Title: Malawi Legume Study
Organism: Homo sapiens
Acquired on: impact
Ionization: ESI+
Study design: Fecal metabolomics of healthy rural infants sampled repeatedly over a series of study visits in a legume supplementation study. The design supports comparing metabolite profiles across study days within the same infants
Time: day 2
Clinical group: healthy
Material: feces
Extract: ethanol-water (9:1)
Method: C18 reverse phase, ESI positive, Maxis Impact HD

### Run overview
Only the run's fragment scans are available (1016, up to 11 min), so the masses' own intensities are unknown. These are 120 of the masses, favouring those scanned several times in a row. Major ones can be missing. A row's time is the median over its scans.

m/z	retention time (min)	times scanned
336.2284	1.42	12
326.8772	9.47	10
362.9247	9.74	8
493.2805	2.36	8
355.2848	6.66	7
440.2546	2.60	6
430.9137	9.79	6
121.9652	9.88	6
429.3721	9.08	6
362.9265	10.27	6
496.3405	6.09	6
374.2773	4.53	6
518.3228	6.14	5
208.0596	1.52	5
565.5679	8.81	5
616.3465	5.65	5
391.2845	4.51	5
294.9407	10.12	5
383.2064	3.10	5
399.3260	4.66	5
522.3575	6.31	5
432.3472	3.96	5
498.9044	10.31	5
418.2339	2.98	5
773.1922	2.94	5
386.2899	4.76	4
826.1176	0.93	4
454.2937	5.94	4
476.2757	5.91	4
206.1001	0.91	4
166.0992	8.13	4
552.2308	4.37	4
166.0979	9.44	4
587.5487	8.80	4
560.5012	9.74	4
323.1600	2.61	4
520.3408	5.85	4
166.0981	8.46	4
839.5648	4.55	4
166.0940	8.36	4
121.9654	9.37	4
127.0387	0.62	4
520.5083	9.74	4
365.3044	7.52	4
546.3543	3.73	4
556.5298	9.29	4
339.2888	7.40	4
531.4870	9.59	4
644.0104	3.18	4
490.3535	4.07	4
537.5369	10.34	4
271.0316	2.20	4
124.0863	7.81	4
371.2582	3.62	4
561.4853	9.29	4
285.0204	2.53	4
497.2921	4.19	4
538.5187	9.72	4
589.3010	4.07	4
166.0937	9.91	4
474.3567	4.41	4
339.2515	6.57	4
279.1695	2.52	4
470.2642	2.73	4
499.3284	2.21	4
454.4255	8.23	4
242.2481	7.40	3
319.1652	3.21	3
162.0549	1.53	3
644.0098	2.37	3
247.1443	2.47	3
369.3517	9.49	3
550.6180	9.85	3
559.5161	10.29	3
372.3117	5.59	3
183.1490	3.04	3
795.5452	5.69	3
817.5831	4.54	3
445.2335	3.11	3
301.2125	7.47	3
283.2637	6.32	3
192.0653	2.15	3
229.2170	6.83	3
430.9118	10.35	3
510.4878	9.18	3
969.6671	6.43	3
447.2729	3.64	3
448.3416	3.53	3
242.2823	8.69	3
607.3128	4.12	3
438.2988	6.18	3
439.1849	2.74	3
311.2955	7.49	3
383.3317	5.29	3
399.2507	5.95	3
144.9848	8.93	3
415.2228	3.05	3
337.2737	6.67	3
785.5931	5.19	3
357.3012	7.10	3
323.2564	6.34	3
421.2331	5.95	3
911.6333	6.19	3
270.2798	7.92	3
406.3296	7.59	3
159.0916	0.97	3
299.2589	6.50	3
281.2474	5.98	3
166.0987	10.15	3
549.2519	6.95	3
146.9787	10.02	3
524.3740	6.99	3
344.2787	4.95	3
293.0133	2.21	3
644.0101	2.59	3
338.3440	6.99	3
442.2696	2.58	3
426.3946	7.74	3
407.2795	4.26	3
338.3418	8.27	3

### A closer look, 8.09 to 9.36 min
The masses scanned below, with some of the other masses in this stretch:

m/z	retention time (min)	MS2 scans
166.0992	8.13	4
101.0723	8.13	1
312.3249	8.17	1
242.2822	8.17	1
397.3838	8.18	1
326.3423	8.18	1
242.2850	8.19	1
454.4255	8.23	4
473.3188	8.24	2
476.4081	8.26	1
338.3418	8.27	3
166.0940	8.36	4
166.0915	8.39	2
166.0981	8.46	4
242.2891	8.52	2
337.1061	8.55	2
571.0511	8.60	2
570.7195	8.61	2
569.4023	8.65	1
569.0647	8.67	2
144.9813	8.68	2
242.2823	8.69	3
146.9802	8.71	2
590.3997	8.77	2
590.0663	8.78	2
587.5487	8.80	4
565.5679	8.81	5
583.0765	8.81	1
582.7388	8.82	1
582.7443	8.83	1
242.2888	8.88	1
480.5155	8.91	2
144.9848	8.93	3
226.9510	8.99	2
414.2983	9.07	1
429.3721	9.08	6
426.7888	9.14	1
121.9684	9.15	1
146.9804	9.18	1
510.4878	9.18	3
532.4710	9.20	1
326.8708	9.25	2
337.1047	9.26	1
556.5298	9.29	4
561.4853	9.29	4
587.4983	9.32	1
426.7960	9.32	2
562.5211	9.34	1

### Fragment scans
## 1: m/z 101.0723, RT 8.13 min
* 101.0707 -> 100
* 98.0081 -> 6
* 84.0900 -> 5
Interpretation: Tentative composition C4H9N2O+.

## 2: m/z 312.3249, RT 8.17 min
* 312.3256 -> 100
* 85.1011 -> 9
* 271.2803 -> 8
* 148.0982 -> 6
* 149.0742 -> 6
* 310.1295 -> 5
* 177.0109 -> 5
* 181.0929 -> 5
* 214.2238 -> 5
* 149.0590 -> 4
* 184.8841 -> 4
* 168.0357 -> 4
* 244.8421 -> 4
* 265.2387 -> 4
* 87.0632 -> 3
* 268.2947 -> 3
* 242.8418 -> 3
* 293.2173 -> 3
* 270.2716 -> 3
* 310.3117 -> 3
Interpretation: Tentative composition C20H42NO+. This scan alone may not settle the call.

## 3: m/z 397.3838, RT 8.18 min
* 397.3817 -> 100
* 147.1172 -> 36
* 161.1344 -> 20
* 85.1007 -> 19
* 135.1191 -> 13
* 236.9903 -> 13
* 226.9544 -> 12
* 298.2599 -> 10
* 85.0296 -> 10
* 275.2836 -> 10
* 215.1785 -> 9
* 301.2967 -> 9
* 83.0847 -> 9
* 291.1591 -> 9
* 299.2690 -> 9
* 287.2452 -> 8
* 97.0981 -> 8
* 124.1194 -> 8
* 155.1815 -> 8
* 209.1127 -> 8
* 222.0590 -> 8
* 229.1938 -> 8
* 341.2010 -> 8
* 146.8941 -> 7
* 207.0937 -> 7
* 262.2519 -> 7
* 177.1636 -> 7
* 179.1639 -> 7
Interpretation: Tentative composition C29H49+.

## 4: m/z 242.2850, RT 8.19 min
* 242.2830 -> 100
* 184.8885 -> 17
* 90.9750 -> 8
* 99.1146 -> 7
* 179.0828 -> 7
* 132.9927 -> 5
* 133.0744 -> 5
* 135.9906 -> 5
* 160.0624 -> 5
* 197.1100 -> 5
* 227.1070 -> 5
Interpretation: Tentative composition C16H36N+.

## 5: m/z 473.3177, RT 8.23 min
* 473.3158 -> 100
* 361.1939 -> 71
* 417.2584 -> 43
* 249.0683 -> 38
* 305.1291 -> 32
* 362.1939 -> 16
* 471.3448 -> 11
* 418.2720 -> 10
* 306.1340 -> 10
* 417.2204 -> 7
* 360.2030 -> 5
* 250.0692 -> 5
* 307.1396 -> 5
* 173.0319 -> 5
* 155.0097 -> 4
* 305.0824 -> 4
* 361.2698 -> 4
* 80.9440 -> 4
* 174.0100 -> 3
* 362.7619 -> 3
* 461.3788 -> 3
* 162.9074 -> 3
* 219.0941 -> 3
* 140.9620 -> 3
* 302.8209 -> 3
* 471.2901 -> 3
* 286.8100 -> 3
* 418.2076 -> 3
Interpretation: Likely formula C29H45O3P ([M+H]+, ion C29H46O3P+). Likely class: Benzene and substituted derivatives.
Peaks:
  m/z 473.3158 C29H46O3P+ (precursor)
  m/z 417.2584 C25H38O3P+ (loss of C4H8)
  m/z 361.1939 C21H30O3P+
  m/z 305.1291 C17H22O3P+
Ranked candidates for C29H45O3P [M+H]+:
  CC(C)(C)c1ccc(OP(C)(=O)Oc2ccc(C(C)(C)C)cc2C(C)(C)C)c(C(C)(C)C)c1: 25%
  bis(2,4-ditert-butylphenyl) methyl phosphite, COP(Oc1ccc(C(C)(C)C)cc1C(C)(C)C)Oc1ccc(C(C)(C)C)cc1C(C)(C)C: 14%
  Cc1cc(C(C)(C)C)c(OP(O)Oc2ccc(C(C)(C)C)cc2C(C)(C)C)c(C(C)(C)C)c1: 11%
  other: 50%

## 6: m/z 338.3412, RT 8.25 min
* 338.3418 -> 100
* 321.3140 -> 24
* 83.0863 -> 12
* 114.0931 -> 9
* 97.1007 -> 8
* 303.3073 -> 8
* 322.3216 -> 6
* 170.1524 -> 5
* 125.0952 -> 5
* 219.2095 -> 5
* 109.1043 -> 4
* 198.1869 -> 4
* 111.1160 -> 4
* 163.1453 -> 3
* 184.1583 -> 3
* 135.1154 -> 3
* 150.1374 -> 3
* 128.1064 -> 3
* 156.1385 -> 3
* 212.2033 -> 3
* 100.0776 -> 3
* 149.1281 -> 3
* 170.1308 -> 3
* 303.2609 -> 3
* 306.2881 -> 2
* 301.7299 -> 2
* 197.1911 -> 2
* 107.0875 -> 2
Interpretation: Tentatively the lipid FA 22:1 amide (C22H43NO, [M+H]+).
Peaks:
  m/z 338.3418 C22H44NO+ (precursor)
  m/z 321.3140 C22H41O+ (loss of NH3)
  m/z 198.1869 C12H24NO+
  m/z 197.1911 C13H25O+
  m/z 156.1385 C9H18NO+
  m/z 128.1064 C7H14NO+
  m/z 125.0952 C8H13O+
  m/z 111.1160 C8H15+
  m/z 97.1007 C7H13+
  m/z 83.0863 C6H11+

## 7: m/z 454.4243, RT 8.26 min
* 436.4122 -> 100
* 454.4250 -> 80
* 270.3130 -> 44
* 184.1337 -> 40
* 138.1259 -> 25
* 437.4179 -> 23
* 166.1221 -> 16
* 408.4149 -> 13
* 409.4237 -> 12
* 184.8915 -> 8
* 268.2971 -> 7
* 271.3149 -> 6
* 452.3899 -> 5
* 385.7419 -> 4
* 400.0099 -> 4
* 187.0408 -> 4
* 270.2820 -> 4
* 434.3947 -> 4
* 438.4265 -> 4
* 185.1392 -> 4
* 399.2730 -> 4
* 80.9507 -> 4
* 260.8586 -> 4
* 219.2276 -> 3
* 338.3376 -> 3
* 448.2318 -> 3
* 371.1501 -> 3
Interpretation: Composition C28H56NO3+; not identified further. This scan alone may not settle the call.
Peaks:
  m/z 454.4250 C28H56NO3+ (precursor)
  m/z 436.4122 C28H54NO2+ (loss of H2O)
  m/z 184.1337 C10H18NO2+
  m/z 166.1221 C10H16NO+
Ranked candidates for C28H55NO3 [M+H]+:
  10-(octadecylamino)-10-oxodecanoic acid, CCCCCCCCCCCCCCCCCCNC(=O)CCCCCCCCC(=O)O: 12%
  other: 88%

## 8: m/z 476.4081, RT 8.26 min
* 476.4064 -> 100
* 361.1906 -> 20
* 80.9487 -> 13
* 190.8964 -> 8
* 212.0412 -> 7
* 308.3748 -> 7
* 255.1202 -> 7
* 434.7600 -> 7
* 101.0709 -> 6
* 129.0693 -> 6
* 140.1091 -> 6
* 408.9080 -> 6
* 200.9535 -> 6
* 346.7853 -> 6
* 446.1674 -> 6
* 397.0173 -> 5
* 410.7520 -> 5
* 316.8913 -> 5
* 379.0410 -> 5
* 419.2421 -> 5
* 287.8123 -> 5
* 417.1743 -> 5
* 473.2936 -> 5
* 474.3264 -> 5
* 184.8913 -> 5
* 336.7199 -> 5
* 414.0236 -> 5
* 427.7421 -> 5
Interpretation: Tentative composition C28H55NNaO3+. Another ion of the same compound would help confirm this.

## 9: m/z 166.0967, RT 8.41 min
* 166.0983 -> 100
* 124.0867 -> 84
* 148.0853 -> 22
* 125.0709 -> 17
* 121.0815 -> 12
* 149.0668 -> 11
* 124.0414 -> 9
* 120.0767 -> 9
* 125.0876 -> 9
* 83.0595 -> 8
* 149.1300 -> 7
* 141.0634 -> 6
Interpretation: Tentative composition C8H12N3O+. This scan alone may not settle the call.
Peaks:
  m/z 166.0983 C8H12N3O+ (precursor)
  m/z 125.0709 C6H9N2O+ (loss of C2H3N)
  m/z 124.0867 C6H10N3+ (loss of C2H2O)
  m/z 83.0595 C4H7N2+ (loss of C4H5NO)

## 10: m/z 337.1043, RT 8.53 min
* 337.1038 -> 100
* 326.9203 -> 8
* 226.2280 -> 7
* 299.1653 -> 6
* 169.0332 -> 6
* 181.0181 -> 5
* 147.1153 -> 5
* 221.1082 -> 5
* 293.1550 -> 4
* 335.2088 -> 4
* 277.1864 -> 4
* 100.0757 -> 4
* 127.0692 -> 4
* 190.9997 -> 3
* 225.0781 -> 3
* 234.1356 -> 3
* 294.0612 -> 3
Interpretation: Tentative composition C18H18NaO5+. This scan alone may not settle the call.

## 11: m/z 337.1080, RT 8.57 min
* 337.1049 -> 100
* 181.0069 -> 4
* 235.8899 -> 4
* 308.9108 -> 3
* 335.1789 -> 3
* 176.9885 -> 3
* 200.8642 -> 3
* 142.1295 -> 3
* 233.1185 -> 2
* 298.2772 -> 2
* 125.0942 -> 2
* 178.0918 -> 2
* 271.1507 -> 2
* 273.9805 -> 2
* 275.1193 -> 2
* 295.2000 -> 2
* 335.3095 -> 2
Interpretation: Tentative composition C18H18NaO5+. This scan alone may not settle the call.

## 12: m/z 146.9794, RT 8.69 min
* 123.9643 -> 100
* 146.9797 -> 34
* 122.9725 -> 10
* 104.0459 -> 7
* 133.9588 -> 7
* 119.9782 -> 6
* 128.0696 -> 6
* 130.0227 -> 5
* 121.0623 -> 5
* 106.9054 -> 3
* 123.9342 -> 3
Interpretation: Reads as inorganic or metal-containing ion.

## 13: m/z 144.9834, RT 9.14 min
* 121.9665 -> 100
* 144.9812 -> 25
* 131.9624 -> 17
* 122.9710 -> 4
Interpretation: Tentative composition C5H2N2NaS+. The call may need more than this one scan. Much of the strong signal is not assigned to this ion.

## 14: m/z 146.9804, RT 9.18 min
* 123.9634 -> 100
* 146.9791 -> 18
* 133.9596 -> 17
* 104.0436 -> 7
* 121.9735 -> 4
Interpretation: Reads as inorganic or metal-containing ion.

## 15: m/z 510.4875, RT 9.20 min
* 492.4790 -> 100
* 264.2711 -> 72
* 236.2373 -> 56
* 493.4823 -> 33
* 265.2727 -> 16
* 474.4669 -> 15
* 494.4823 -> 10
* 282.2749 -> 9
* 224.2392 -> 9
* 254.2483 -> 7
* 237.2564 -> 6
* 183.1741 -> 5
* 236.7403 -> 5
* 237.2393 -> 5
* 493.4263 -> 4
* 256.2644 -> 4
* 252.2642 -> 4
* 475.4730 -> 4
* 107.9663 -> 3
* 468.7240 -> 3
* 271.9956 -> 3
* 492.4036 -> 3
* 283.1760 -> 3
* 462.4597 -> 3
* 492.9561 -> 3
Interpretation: Tentatively the lipid Cer 32:1;O2 (C32H63NO3, [M+H]+).
Peaks:
  m/z 492.4790 C32H62NO2+ (loss of H2O)
  m/z 474.4669 C32H60NO+ (loss of 2 H2O)
  m/z 256.2644 C16H34NO+
  m/z 254.2483 C16H32NO+
  m/z 237.2564 C17H33+
  m/z 236.2373 C16H30N+
  m/z 224.2392 C15H30N+
  m/z 183.1741 C12H23O+

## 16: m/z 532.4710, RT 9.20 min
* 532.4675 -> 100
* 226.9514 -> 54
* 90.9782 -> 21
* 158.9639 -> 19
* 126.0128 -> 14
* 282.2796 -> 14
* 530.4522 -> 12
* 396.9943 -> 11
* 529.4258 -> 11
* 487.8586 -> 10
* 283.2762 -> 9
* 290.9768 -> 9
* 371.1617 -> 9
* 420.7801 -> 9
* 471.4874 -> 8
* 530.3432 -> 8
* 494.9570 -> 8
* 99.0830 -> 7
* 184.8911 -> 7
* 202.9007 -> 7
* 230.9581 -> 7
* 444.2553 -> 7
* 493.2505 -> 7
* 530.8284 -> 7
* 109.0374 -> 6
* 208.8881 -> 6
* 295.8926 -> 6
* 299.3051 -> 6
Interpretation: Elutes with scan 15, and the two masses fit one molecule, C32H63NO3, as [M+H]+ there and [M+Na]+ here. The ion is then C32H63NNaO3+.

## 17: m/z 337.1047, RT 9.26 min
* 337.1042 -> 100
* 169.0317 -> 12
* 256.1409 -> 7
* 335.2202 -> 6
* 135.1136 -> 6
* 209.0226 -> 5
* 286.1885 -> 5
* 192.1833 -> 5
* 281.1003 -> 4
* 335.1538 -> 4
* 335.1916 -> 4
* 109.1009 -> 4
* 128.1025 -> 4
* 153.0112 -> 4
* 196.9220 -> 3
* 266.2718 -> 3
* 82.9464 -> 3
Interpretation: Tentative composition C20H17O5+. This scan alone may not settle the call.

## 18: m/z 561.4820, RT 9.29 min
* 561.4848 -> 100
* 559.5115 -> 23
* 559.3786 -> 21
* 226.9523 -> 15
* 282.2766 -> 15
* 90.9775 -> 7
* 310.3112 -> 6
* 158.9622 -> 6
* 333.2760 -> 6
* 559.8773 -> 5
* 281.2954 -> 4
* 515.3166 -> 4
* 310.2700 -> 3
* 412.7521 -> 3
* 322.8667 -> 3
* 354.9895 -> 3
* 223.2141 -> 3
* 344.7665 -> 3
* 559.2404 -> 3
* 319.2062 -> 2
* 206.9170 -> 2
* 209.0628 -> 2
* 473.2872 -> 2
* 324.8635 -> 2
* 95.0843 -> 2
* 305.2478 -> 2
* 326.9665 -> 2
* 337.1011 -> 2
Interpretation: Composition C34H66NaO4+; not identified further. Another ion of the same compound would help confirm this.

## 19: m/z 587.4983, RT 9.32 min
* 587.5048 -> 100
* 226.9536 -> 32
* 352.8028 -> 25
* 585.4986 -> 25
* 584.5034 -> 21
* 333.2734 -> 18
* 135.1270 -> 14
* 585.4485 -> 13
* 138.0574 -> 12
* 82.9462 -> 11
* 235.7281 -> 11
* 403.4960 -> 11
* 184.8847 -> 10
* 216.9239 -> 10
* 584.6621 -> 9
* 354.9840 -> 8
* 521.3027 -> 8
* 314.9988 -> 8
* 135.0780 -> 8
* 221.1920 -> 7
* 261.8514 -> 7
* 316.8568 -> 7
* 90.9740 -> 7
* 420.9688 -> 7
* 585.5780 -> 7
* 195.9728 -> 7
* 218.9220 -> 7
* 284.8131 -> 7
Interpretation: Tentative composition C36H68NaO4+. This scan alone may not settle the call.

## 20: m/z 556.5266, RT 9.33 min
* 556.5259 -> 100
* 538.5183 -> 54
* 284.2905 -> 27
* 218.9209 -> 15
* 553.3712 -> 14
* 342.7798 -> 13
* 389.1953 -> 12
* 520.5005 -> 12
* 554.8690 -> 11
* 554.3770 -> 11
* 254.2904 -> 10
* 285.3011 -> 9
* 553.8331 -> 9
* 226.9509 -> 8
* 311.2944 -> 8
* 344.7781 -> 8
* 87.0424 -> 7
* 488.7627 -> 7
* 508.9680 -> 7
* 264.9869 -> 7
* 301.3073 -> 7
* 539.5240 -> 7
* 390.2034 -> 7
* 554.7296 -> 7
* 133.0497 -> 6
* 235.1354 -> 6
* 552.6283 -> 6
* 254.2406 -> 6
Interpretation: Composition C34H70NO4+; not identified further. This scan alone may not settle the call.

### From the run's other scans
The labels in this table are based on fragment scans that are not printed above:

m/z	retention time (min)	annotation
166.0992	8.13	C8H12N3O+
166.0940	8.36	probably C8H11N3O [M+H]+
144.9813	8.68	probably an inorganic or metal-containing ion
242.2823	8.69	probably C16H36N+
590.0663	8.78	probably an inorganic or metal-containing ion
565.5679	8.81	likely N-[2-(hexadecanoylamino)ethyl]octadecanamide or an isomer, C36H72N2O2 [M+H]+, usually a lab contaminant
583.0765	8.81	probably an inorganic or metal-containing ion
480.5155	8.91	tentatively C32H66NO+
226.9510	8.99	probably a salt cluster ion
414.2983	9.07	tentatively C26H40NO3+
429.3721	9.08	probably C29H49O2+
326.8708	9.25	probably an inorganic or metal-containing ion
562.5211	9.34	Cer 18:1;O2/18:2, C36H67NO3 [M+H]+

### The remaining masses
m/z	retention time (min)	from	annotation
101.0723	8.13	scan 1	tentatively C4H9N2O+
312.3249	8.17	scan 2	tentatively C20H42NO+
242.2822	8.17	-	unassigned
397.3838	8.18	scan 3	tentatively C29H49+
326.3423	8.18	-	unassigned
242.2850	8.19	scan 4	tentatively C16H36N+
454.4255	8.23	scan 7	probably C28H56NO3+
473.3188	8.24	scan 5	probably C29H45O3P [M+H]+
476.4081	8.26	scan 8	tentatively C28H55NNaO3+
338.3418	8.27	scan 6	tentatively FA 22:1 amide, C22H43NO [M+H]+, usually a lab contaminant
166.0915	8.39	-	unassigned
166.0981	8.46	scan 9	tentatively C8H12N3O+
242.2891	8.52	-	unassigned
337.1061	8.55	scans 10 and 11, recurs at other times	tentatively C18H18NaO5+ (perhaps background, or a peak's tail)
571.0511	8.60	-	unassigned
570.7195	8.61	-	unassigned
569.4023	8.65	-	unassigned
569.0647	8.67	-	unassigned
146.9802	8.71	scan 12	probably an inorganic or metal-containing ion
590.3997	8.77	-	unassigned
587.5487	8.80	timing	probably [M+Na]+ of the molecule that gives 565.5679 (likely N-[2-(hexadecanoylamino)ethyl]octadecanamide or an isomer), usually a lab contaminant
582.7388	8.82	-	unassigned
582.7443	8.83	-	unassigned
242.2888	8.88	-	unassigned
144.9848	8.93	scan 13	tentatively C5H2N2NaS+ (the spectrum may be mixed)
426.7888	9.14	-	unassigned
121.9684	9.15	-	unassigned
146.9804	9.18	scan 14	probably an inorganic or metal-containing ion
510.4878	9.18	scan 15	tentatively Cer 32:1;O2, C32H63NO3 [M+H]+
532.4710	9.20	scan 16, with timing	probably [M+Na]+ of the molecule that gives 510.4878 (tentatively Cer 32:1;O2)
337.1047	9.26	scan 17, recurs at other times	tentatively C20H17O5+ (perhaps background, or a peak's tail)
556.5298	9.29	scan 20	probably C34H70NO4+
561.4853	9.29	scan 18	probably C34H66NaO4+
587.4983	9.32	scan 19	tentatively C36H68NaO4+
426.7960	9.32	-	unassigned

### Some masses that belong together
- At 8.81 min, 2 masses probably come from one molecule, likely N-[2-(hexadecanoylamino)ethyl]octadecanamide or an isomer (C36H72N2O2), usually a lab contaminant: 565.5679 [M+H]+ and 587.5487 [M+Na]+.
- At 9.18 min, 2 masses probably come from one molecule, tentatively Cer 32:1;O2 (C32H63NO3): 510.4878 [M+H]+ and 532.4710 [M+Na]+.